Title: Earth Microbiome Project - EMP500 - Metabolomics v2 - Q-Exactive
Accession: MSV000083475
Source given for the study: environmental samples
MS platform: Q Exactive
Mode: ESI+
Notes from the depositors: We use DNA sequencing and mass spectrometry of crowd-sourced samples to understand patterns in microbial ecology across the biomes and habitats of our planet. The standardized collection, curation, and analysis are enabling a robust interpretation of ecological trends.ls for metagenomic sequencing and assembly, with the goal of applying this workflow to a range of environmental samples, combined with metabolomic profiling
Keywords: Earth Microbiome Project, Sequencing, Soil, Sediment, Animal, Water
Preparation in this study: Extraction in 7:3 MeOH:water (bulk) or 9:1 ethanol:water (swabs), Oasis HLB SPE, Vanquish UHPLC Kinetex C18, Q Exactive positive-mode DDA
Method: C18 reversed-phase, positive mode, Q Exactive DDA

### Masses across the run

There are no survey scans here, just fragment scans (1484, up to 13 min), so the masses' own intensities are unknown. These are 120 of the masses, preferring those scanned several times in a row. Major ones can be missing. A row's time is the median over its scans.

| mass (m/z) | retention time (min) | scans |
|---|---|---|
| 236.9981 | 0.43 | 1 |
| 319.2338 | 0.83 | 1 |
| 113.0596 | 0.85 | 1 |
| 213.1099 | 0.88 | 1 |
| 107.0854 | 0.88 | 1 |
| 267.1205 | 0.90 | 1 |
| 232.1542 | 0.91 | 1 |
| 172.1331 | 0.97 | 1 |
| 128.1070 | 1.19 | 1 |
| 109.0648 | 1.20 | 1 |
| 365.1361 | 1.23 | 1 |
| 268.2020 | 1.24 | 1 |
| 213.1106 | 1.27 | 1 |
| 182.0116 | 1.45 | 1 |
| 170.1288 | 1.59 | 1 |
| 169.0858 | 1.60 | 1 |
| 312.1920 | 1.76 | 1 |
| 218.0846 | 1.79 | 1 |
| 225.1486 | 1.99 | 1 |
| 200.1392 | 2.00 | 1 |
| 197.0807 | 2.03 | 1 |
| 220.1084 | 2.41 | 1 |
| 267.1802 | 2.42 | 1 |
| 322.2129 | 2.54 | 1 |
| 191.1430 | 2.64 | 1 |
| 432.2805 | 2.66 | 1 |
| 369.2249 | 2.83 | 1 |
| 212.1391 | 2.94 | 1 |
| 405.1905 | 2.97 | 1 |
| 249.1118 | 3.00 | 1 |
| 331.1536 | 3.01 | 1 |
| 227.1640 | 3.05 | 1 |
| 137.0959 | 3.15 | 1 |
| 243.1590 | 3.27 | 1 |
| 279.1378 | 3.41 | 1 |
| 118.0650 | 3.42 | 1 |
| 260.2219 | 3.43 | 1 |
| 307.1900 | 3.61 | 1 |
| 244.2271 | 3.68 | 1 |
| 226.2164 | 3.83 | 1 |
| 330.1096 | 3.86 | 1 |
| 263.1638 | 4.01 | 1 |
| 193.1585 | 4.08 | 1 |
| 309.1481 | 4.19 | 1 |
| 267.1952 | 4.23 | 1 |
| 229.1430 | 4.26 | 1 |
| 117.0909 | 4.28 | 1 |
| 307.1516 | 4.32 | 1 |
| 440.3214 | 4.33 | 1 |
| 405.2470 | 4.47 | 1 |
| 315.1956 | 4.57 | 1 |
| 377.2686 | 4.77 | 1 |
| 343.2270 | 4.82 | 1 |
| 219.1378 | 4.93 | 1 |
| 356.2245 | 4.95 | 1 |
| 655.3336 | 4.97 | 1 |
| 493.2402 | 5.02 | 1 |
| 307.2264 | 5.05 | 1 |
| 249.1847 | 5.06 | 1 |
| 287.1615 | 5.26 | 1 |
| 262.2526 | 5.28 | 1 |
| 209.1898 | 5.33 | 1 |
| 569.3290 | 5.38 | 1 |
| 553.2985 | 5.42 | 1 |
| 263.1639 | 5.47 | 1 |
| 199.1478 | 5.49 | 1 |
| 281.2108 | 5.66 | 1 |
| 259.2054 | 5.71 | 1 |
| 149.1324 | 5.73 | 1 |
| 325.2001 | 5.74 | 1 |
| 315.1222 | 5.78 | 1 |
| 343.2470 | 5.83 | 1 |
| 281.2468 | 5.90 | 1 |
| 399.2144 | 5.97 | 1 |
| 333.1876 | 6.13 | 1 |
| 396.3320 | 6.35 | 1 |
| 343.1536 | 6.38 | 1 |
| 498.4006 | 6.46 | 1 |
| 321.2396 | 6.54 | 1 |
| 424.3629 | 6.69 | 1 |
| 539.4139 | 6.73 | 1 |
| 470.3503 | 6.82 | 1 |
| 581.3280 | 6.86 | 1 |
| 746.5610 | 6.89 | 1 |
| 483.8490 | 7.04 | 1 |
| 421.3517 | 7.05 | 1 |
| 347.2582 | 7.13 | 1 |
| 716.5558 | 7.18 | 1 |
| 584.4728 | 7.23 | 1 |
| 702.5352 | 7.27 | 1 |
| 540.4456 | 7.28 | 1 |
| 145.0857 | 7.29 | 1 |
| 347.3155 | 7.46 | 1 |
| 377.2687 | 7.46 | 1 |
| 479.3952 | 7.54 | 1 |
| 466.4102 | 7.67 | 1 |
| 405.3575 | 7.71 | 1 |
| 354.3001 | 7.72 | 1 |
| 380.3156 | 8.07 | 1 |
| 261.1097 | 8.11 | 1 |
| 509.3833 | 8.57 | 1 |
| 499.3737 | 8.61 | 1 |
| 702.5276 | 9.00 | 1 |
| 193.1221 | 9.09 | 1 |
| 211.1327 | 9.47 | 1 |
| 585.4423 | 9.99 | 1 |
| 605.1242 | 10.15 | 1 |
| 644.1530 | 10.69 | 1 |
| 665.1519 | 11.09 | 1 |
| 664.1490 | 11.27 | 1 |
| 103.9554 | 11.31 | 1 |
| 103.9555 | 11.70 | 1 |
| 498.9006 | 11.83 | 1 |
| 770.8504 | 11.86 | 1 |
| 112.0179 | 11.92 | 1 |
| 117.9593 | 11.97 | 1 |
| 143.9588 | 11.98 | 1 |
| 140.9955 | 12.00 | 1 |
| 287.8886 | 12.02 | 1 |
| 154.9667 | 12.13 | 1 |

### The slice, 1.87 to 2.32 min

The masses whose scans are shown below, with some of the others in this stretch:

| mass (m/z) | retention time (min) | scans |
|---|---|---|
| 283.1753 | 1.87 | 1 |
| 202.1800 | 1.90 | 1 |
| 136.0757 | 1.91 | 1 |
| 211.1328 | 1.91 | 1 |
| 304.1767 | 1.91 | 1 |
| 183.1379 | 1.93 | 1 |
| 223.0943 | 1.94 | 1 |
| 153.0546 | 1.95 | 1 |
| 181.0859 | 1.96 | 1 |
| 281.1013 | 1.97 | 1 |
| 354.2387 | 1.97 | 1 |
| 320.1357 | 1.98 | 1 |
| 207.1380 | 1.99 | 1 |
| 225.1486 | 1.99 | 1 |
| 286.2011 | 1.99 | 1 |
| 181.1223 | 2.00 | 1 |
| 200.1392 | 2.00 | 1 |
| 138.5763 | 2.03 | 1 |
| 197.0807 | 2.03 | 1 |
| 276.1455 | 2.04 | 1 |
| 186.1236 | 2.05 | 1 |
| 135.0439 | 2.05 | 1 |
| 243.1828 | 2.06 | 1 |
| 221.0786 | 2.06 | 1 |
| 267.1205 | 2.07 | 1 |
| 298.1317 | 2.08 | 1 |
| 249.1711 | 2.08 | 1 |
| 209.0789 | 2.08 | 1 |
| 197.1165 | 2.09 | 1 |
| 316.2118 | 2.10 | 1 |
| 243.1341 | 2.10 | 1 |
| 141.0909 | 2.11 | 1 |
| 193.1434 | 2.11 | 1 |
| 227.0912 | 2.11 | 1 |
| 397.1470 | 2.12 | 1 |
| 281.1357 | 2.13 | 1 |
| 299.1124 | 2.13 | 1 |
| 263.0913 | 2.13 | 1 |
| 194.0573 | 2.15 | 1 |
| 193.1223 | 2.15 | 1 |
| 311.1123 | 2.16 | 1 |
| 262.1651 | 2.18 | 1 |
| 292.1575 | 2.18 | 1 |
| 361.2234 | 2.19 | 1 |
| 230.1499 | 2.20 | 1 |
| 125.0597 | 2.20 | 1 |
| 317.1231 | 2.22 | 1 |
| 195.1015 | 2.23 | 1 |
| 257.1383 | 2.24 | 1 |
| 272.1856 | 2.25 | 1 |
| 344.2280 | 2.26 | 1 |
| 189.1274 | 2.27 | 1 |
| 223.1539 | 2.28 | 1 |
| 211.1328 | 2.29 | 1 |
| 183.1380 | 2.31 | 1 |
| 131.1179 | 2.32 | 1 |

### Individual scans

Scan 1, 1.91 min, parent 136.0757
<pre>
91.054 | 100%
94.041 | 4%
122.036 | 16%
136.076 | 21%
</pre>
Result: Ion formula C8H10NO+; adduct and structure open.
Assigned peaks: 91.054: C7H7+ loss of CH3NO | 136.076: C8H10NO+ precursor

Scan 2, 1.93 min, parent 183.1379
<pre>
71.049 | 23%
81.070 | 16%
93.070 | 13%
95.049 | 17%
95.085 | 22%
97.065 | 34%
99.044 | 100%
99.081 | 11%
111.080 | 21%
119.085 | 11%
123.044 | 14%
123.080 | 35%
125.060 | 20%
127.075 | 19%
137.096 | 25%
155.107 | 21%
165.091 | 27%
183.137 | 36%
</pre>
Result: Ion formula C11H19O2+; adduct and structure open.
Assigned peaks: 71.049: C4H7O+ loss of C7H12O | 81.070: C6H9+ loss of C5H10O2 | 93.070: C7H9+ loss of C4H10O2 | 95.049: C6H7O+ loss of C5H12O | 95.085: C7H11+ loss of C4H8O2 | 97.065: C6H9O+ loss of C5H10O | 99.044: C5H7O2+ loss of C6H12 | 99.081: C6H11O+ loss of C5H8O | 111.080: C7H11O+ loss of C4H8O | 119.085: C9H11+ | 123.080: C8H11O+ loss of C3H8O | 125.060: C7H9O2+ loss of C4H10 | 127.075: C7H11O2+ loss of C4H8 | 137.096: C9H13O+ loss of C2H6O | 155.107: C9H15O2+ loss of C2H4 | 183.137: C11H19O2+ precursor

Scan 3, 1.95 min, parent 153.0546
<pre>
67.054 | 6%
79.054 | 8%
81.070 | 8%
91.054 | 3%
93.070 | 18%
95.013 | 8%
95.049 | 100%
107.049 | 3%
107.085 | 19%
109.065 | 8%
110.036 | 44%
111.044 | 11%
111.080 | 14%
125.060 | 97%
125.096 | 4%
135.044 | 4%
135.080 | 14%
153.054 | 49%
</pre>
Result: Ion formula C8H9O3+; adduct and structure open.
Assigned peaks: 67.054: C5H7+ loss of C3H2O3 | 79.054: C6H7+ loss of C2H2O3 | 81.070: C6H9+ loss of C2O3 | 95.013: C5H3O2+ loss of C3H6O | 95.049: C6H7O+ loss of C2H2O2 | 109.065: C7H9O+ loss of CO2 | 110.036: C6H6O2+• | 111.044: C6H7O2+ loss of C2H2O | 125.060: C7H9O2+ loss of CO | 153.054: C8H9O3+ precursor

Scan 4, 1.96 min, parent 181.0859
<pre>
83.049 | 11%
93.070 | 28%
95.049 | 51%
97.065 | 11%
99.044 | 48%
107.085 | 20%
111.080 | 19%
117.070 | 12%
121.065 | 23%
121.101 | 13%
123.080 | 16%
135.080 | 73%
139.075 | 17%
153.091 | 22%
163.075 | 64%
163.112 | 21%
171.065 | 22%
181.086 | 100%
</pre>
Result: Ion formula C10H13O3+; adduct and structure open.
Assigned peaks: 83.049: C5H7O+ loss of C5H6O2 | 93.070: C7H9+ loss of C3H4O3 | 95.049: C6H7O+ loss of C4H6O2 | 97.065: C6H9O+ loss of C4H4O2 | 99.044: C5H7O2+ loss of C5H6O | 107.085: C8H11+ loss of C2H2O3 | 111.080: C7H11O+ loss of C3H2O2 | 117.070: C9H9+ loss of CH2O2 + H2O | 121.065: C8H9O+ loss of C2H4O2 | 123.080: C8H11O+ loss of C2H2O2 | 135.080: C9H11O+ loss of CH2O2 | 139.075: C8H11O2+ loss of C2H2O | 153.091: C9H13O2+ loss of CO | 163.075: C10H11O2+ loss of H2O | 181.086: C10H13O3+ precursor

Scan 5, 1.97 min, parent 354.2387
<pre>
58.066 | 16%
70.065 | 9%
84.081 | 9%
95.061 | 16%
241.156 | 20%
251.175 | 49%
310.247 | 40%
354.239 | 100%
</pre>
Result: Tentatively CC(CC(=O)O)NC(=O)CN1CCCC(CCC2CCNCC2)C1=O (C18H31N3O4, [M+H]+).
Assigned peaks: 58.066: C3H8N+ | 70.065: C4H8N+ | 84.081: C5H10N+ | 95.061: C5H7N2+ | 251.175: C14H23N2O2+ loss of C4H9NO2 | 354.239: C18H32N3O4+ precursor
Structure candidates for C18H31N3O4 [M+H]+, most likely first: CC(CC(=O)O)NC(=O)CN1CCCC(CCC2CCNCC2)C1=O: 0.65 | something else: 0.35

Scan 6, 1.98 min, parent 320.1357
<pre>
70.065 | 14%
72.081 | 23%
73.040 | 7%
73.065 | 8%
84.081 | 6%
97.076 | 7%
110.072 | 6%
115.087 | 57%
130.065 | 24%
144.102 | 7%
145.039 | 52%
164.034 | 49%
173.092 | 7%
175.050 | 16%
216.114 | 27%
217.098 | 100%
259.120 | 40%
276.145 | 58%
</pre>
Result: Neutral losses: CO2 to 276.145. Fragments with one fitting formula: 173.092 C7H13N2O3+, 144.102 C7H14NO2+, 130.065 C9H8N+, 115.087 C5H11N2O+, 110.072 C5H8N3+, 97.076 C5H9N2+, 84.081 C5H10N+, 73.065 C4H9O+, 73.040 C2H5N2O+, 72.081 C4H10N+, 70.065 C4H8N+. Often a marker: 130.065 (indole methylene); isomers are possible. Candidate ion formulas, none certain: C14H18N5O4+, score 0.15.

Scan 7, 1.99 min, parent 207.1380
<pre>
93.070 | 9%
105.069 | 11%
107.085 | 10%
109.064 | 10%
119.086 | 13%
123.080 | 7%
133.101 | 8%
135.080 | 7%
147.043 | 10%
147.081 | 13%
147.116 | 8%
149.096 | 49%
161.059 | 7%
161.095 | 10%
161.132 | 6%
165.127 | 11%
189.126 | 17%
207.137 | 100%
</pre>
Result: Neutral losses: H2O to 189.126, C2H2O to 165.127, C2H6O to 161.095, C2H4O2 to 147.116. Fragments with one fitting formula: 165.127 C11H17O+, 161.132 C12H17+, 149.096 C10H13O+, 147.116 C11H15+, 133.101 C10H13+, 123.080 C8H11O+, 119.086 C9H11+, 109.064 C7H9O+, 107.085 C8H11+, 105.069 C8H9+, 93.070 C7H9+.

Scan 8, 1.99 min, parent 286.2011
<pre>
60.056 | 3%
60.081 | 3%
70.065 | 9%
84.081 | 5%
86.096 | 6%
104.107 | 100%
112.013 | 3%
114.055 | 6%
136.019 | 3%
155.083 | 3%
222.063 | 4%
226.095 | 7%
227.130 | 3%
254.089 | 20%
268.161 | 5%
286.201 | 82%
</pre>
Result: Best ion formula, uncertain: C15H28NO4+.
Assigned peaks: 70.065: C4H8N+ | 84.081: C5H10N+ | 86.096: C5H12N+ | 104.107: C5H14NO+ loss of C10H14O3 | 114.055: C5H8NO2+ loss of C10H20O2 | 286.201: C15H28NO4+ precursor

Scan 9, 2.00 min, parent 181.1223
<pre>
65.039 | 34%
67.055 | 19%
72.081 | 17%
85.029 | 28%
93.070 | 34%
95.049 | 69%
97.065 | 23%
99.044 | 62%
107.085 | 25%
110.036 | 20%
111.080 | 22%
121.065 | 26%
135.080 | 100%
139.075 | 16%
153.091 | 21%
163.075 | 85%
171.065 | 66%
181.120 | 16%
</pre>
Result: Ion formula C11H17O2+; adduct and structure open.
Assigned peaks: 65.039: C5H5+ loss of C6H12O2 | 67.055: C5H7+ loss of C6H10O2 | 85.029: C4H5O2+ loss of C7H12 | 93.070: C7H9+ loss of C4H8O2 | 95.049: C6H7O+ loss of C5H10O | 97.065: C6H9O+ loss of C5H8O | 99.044: C5H7O2+ loss of C6H10 | 107.085: C8H11+ loss of C3H6O2 | 110.036: C6H6O2+• | 111.080: C7H11O+ loss of C4H6O | 121.065: C8H9O+ loss of C3H8O | 135.080: C9H11O+ loss of C2H6O | 139.075: C8H11O2+ loss of C3H6 | 153.091: C9H13O2+ loss of C2H4 | 181.120: C11H17O2+ precursor

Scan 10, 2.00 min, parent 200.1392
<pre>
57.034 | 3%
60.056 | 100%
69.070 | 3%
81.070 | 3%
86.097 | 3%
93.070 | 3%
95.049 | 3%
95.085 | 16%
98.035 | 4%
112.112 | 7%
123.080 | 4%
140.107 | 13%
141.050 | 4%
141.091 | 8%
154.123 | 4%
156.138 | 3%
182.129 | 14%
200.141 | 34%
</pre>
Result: Ion formula C9H18N3O2+; adduct and structure open.
Assigned peaks: 95.085: C7H11+ loss of C2H7N3O2 | 112.112: C7H14N+ loss of C2H4N2O2 | 140.107: C8H14NO+ loss of CH4N2O | 141.091: C8H13O2+ loss of CH5N3 | 182.129: C9H16N3O+ loss of H2O | 200.141: C9H18N3O2+ precursor

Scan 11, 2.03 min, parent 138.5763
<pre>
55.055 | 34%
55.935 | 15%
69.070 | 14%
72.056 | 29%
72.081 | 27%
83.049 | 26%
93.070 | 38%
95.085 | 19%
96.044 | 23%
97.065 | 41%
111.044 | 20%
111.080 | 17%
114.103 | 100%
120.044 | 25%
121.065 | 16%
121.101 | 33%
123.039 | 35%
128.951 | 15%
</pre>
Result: Not annotated.

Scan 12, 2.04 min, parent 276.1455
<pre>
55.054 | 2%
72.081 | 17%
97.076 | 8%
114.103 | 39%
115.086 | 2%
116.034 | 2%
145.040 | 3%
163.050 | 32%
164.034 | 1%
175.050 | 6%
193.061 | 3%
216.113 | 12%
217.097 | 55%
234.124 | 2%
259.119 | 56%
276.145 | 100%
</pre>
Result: Ion formula C13H18N5O2+; adduct and structure open.
Assigned peaks: 72.081: C4H10N+ | 97.076: C5H9N2+ loss of C8H9N3O2 | 114.103: C5H12N3+ loss of C8H6N2O2 | 145.040: C8H5N2O+ loss of C5H13N3O | 163.050: C8H7N2O2+ loss of C5H11N3 | 175.050: C9H7N2O2+ loss of C4H11N3 | 216.113: C12H14N3O+ loss of CH4N2O | 217.097: C12H13N2O2+ loss of CH5N3 | 259.119: C13H15N4O2+ loss of NH3 | 276.145: C13H18N5O2+ precursor

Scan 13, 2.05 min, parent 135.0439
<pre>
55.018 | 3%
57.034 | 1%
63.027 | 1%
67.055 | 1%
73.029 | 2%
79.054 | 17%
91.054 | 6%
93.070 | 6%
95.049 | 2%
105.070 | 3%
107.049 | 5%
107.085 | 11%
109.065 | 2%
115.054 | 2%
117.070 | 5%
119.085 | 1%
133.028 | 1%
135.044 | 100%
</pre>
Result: Ion formula C8H7O2+; adduct and structure open.
Assigned peaks: 55.018: C3H3O+ loss of C5H4O | 79.054: C6H7+ loss of C2O2 | 91.054: C7H7+ loss of CO2 | 107.049: C7H7O+ loss of CO | 135.044: C8H7O2+ precursor

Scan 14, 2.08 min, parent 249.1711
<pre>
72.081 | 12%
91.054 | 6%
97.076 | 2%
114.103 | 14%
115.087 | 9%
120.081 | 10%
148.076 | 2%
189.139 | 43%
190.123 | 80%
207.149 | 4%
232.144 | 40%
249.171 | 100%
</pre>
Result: Likely formula C13H20N4O ([M+H]+, ion C13H21N4O+). Class: Benzene and substituted derivatives.
Assigned peaks: 72.081: C4H10N+ loss of C9H11N3O | 91.054: C7H7+ loss of C6H14N4O | 114.103: C5H12N3+ loss of C8H9NO | 115.087: C5H11N2O+ loss of C8H10N2 | 120.081: C8H10N+ loss of C5H11N3O | 189.139: C12H17N2+ loss of CH4N2O | 190.123: C12H16NO+ loss of CH5N3 | 207.149: C12H19N2O+ loss of CH2N2 | 232.144: C13H18N3O+ loss of NH3 | 249.171: C13H21N4O+ precursor
Structure candidates for C13H20N4O [M+H]+, most likely first: N-[4-(diaminomethylideneamino)butyl]-2-phenylacetamide, NC(N)=NCCCCNC(=O)Cc1ccccc1: 0.41 | Cc1ccc(C(=O)NCCCCNC(=N)N)cc1: 0.04 | something else: 0.55

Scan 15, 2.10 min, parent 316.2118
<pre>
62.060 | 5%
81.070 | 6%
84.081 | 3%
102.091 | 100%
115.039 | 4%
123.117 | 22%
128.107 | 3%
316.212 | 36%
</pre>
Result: Likely formula C16H29NO5 ([M+H]+, ion C16H30NO5+). Class: Fatty Acyls.
Assigned peaks: 62.060: C2H8NO+ | 81.070: C6H9+ | 102.091: C5H12NO+ | 123.117: C9H15+ loss of C7H15NO5 | 316.212: C16H30NO5+ precursor
Structure candidates for C16H29NO5 [M+H]+, most likely first: COC(=O)CCC(=O)OCCN1C(C)(C)CC(O)CC1(C)C: 0.11 | CC1(C)CC(OC(=O)CCCC(=O)O)CC(C)(C)N1CCO (in silico): 0.03 | COC(=O)CCC(=O)OC1CC(C)(C)N(CCO)C(C)(C)C1 (in silico): 0.03 | something else: 0.83

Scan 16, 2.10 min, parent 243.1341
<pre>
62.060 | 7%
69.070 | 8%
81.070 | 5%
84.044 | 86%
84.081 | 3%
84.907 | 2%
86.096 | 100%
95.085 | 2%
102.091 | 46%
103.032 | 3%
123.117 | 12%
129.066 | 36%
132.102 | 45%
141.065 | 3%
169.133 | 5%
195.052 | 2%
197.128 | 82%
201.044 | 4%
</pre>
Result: Likely formula C11H18N2O4 ([M+H]+, ion C11H19N2O4+). Class: Carboxylic acids and derivatives.
Assigned peaks: 62.060: C2H8NO+ loss of C9H11NO3 | 69.070: C5H9+ loss of C6H10N2O4 | 81.070: C6H9+ loss of C5H10N2O4 | 84.044: C4H6NO+ loss of C7H13NO3 | 86.096: C5H12N+ loss of C6H7NO4 | 102.091: C5H12NO+ loss of C6H7NO3 | 123.117: C9H15+ loss of C2H4N2O4 | 129.066: C5H9N2O2+ loss of C6H10O2 | 132.102: C6H14NO2+ loss of C5H5NO2 | 169.133: C9H17N2O+ loss of C2H2O3 | 197.128: C10H17N2O2+ loss of CH2O2
Structure candidates for C11H18N2O4 [M+H]+, most likely first: 3-(5-butan-2-yl-3,6-dioxopiperazin-2-yl)propanoic acid, CCC(C)C1NC(=O)C(CCC(=O)O)NC1=O: 0.04 | PyroglutamylIsoleucine, CCC(C)C(NC(=O)C1CCC(=O)N1)C(=O)O: 0.04 | Pyroglutamylleucine, CC(C)CC(NC(=O)C1CCC(=O)N1)C(=O)O: 0.04 | something else: 0.88

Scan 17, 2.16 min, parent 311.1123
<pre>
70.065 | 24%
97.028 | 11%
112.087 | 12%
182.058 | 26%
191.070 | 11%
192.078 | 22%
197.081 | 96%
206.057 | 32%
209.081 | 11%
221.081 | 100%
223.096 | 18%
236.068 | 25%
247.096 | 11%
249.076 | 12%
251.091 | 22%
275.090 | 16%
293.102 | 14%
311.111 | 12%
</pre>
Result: Formula C15H18O7 ([M+H]+), rings plus double bonds: 7. No structure assigned.
Assigned peaks: 97.028: C5H5O2+ | 182.058: C9H10O4+• | 191.070: C11H11O3+ loss of C4H8O4 | 192.078: C11H12O3+• | 197.081: C10H13O4+ loss of C5H6O3 | 206.057: C11H10O4+• | 209.081: C11H13O4+ loss of C4H6O3 | 221.081: C12H13O4+ loss of C3H6O3 | 223.096: C12H15O4+ loss of C3H4O3 | 236.068: C12H12O5+• | 247.096: C14H15O4+ loss of CH2O2 + H2O | 249.076: C13H13O5+ loss of C2H6O2 | 251.091: C13H15O5+ loss of C2H4O2 | 275.090: C15H15O5+ loss of 2 H2O | 293.102: C15H17O6+ loss of H2O | 311.111: C15H19O7+ precursor

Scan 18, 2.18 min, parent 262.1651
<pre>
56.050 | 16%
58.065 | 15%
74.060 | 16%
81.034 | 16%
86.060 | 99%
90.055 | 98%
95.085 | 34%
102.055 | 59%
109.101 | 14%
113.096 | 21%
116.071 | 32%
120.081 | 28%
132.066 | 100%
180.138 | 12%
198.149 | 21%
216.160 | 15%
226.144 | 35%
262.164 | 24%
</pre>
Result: Likely formula C12H23NO5 ([M+H]+, ion C12H24NO5+).
Assigned peaks: 56.050: C3H6N+ | 58.065: C3H8N+ | 74.060: C3H8NO+ loss of C9H16O4 | 81.034: C5H5O+ | 86.060: C4H8NO+ loss of C8H16O4 | 90.055: C3H8NO2+ loss of C9H16O3 | 95.085: C7H11+ loss of C5H13NO5 | 102.055: C4H8NO2+ loss of C8H16O3 | 109.101: C8H13+ loss of C4H11NO5 | 113.096: C7H13O+ loss of C5H11NO4 | 116.071: C5H10NO2+ loss of C7H14O3 | 120.081: C8H10N+ | 132.066: C5H10NO3+ loss of C7H14O2 | 180.138: C11H18NO+ | 198.149: C11H20NO2+ loss of CH2O2 + H2O | 216.160: C11H22NO3+ loss of CH2O2 | 226.144: C12H20NO3+ loss of 2 H2O | 262.164: C12H24NO5+ precursor

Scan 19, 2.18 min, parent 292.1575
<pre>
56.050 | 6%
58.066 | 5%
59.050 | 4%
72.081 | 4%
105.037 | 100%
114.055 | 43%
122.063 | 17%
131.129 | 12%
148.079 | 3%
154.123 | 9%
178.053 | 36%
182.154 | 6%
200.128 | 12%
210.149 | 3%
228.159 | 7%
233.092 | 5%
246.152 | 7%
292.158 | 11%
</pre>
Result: Formula only (level 4): C13H25NO4S, [M+H]+.
Assigned peaks: 56.050: C3H6N+ | 58.066: C3H8N+ | 105.037: C4H9OS+ loss of C9H17NO3 | 114.055: C5H8NO2+ loss of C8H18O2S | 122.063: C4H12NOS+ loss of C9H14O3 | 154.123: C9H16NO+ loss of C4H10O3S | 178.053: C6H12NO3S+ loss of C7H14O | 182.154: C11H20NO+ loss of C2H6O3S | 200.128: C10H18NO3+ loss of C3H8OS | 228.159: C12H22NO3+ loss of CH4OS | 246.152: C12H24NO2S+ loss of CH2O2 | 292.158: C13H26NO4S+ precursor

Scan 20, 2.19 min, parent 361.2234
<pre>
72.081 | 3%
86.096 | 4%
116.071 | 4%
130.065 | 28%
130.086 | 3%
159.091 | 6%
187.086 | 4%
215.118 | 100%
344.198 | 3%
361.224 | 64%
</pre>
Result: Formula only (level 4): C19H28N4O3, [M+H]+.
Assigned peaks: 130.065: C9H8N+ | 159.091: C10H11N2+ | 187.086: C11H11N2O+ loss of C8H18N2O2 | 215.118: C13H15N2O+ loss of C6H14N2O2 | 361.224: C19H29N4O3+ precursor

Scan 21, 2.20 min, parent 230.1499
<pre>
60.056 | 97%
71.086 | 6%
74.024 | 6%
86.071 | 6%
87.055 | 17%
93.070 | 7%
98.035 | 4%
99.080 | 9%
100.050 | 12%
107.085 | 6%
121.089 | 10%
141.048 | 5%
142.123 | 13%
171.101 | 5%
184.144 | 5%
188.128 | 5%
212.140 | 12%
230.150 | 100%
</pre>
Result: Likely formula C10H19N3O3 ([M+H]+, ion C10H20N3O3+). Class: Carboxylic acids and derivatives.
Assigned peaks: 71.086: C5H11+ loss of C5H9N3O3 | 74.024: C2H4NO2+ loss of C8H16N2O | 86.071: C3H8N3+ loss of C7H12O3 | 87.055: C3H7N2O+ loss of C7H13NO2 | 93.070: C7H9+ loss of C3H11N3O3 | 98.035: C3H4N3O+ loss of C7H16O2 | 99.080: C6H11O+ loss of C4H9N3O2 | 100.050: C3H6N3O+ loss of C7H14O2 | 107.085: C8H11+ loss of C2H9N3O3 | 121.089: C8H11N+• | 142.123: C8H16NO+ loss of C2H4N2O2 | 171.101: C9H15O3+ loss of CH5N3 | 184.144: C9H18N3O+ loss of CH2O2 | 188.128: C9H18NO3+ loss of CH2N2 | 212.140: C10H18N3O2+ loss of H2O | 230.150: C10H20N3O3+ precursor
Structure candidates for C10H19N3O3 [M+H]+, most likely first: CCCCCC(=O)CC(N=C(N)N)C(=O)O (in silico): 0.16 | something else: 0.84

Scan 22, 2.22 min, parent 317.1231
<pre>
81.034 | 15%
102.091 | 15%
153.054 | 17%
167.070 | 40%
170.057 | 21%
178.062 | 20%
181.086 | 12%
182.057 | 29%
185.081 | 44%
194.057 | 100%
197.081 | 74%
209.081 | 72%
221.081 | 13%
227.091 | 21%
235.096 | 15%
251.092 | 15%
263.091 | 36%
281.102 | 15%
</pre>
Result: Likely formula C14H20O8 ([M+H]+, ion C14H21O8+).
Assigned peaks: 81.034: C5H5O+ | 153.054: C8H9O3+ loss of C6H12O5 | 167.070: C9H11O3+ loss of C5H10O5 | 170.057: C8H10O4+• | 178.062: C10H10O3+• | 181.086: C10H13O3+ loss of C4H8O5 | 182.057: C9H10O4+• | 185.081: C9H13O4+ loss of C5H8O4 | 194.057: C10H10O4+• | 197.081: C10H13O4+ loss of C4H8O4 | 209.081: C11H13O4+ loss of C3H8O4 | 221.081: C12H13O4+ | 227.091: C11H15O5+ loss of C3H6O3 | 235.096: C13H15O4+ | 251.092: C13H15O5+ | 263.091: C14H15O5+ loss of 3 H2O | 281.102: C14H17O6+ loss of 2 H2O

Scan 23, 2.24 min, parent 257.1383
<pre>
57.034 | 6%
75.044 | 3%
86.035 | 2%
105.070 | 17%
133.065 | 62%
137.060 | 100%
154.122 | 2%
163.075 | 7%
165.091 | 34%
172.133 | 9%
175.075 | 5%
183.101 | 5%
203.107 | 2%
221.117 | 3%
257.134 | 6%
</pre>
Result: Likely formula C13H20O5 ([M+H]+, ion C13H21O5+).
Assigned peaks: 57.034: C3H5O+ | 105.070: C8H9+ loss of C5H12O5 | 133.065: C9H9O+ | 137.060: C8H9O2+ loss of C5H12O3 | 163.075: C10H11O2+ | 165.091: C10H13O2+ loss of C3H8O3 | 175.075: C11H11O2+ | 183.101: C10H15O3+ loss of C3H6O2
Structure candidates for C13H20O5 [M+H]+, most likely first: 2-[4-(3-Hydroxypropyl)-2-methoxyphenoxy]-1,3-propanediol, COc1cc(CCCO)ccc1OC(CO)CO: 0.49 | something else: 0.51

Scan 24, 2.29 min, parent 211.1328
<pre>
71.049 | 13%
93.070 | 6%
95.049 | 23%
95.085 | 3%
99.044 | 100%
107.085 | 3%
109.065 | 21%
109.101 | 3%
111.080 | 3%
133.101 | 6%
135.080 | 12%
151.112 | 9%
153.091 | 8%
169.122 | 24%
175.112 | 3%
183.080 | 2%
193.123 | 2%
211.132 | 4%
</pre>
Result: Ion formula C12H19O3+; adduct and structure open.
Assigned peaks: 71.049: C4H7O+ loss of C8H12O2 | 93.070: C7H9+ loss of C5H10O3 | 95.049: C6H7O+ loss of C6H12O2 | 99.044: C5H7O2+ loss of C7H12O | 109.065: C7H9O+ loss of C5H10O2 | 133.101: C10H13+ loss of C2H6O3 | 135.080: C9H11O+ loss of C3H8O2 | 151.112: C10H15O+ loss of C2H4O2 | 153.091: C9H13O2+ loss of C3H6O | 169.122: C10H17O2+ loss of C2H2O | 211.132: C12H19O3+ precursor

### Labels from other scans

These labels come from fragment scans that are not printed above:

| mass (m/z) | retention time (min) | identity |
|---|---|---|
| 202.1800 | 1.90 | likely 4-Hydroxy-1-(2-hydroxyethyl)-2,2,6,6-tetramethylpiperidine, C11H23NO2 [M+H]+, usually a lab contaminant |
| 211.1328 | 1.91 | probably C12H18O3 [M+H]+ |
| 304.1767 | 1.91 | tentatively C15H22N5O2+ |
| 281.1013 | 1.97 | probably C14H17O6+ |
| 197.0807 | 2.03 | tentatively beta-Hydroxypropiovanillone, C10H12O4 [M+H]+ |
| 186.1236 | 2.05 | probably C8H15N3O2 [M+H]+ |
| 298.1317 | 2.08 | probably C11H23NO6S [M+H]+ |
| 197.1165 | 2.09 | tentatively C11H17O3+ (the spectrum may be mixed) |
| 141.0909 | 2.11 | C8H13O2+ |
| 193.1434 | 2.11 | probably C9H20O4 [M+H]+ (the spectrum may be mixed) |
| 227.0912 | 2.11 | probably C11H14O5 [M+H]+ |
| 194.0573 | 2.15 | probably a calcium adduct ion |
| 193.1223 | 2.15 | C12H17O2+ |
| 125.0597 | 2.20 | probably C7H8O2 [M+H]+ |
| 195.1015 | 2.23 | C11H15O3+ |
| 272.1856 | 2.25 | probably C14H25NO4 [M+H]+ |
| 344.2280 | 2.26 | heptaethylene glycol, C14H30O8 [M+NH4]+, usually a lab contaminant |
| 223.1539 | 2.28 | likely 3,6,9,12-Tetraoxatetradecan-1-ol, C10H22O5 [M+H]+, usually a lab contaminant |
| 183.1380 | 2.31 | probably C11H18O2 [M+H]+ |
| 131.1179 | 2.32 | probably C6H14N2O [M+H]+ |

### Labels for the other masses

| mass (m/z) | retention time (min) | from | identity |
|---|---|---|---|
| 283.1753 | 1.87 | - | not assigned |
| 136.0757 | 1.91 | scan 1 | C8H10NO+ |
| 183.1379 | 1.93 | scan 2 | C11H19O2+ |
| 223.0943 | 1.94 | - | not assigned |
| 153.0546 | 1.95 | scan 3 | C8H9O3+ |
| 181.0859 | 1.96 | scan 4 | C10H13O3+ |
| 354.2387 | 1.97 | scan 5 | tentatively CC(CC(=O)O)NC(=O)CN1CCCC(CCC2CCNCC2)C1=O, C18H31N3O4 [M+H]+ |
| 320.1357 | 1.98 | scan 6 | not assigned |
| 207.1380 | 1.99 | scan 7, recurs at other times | not assigned (perhaps background, or a peak's tail) |
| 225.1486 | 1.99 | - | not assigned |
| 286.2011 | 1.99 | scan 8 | tentatively C15H28NO4+ |
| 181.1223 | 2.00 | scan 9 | C11H17O2+ |
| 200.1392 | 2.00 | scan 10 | C9H18N3O2+ |
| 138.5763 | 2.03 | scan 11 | not assigned |
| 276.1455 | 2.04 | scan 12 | C13H18N5O2+ |
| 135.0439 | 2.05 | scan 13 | C8H7O2+ |
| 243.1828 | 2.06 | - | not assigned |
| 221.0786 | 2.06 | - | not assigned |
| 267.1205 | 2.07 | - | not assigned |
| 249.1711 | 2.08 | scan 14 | probably C13H20N4O [M+H]+ |
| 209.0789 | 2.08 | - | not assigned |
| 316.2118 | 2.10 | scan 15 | probably C16H29NO5 [M+H]+ |
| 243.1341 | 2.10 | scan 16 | probably C11H18N2O4 [M+H]+ |
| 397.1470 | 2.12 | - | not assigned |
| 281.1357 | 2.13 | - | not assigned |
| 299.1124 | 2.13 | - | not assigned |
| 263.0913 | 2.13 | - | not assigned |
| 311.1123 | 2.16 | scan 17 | probably C15H18O7 [M+H]+ |
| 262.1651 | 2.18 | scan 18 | probably C12H23NO5 [M+H]+ |
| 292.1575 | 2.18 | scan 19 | probably C13H25NO4S [M+H]+ |
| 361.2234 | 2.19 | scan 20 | probably C19H28N4O3 [M+H]+ |
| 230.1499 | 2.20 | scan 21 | probably C10H19N3O3 [M+H]+ |
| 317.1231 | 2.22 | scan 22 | probably C14H20O8 [M+H]+ |
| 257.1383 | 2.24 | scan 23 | probably C13H20O5 [M+H]+ |
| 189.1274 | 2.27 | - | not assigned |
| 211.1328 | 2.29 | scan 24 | C12H19O3+ |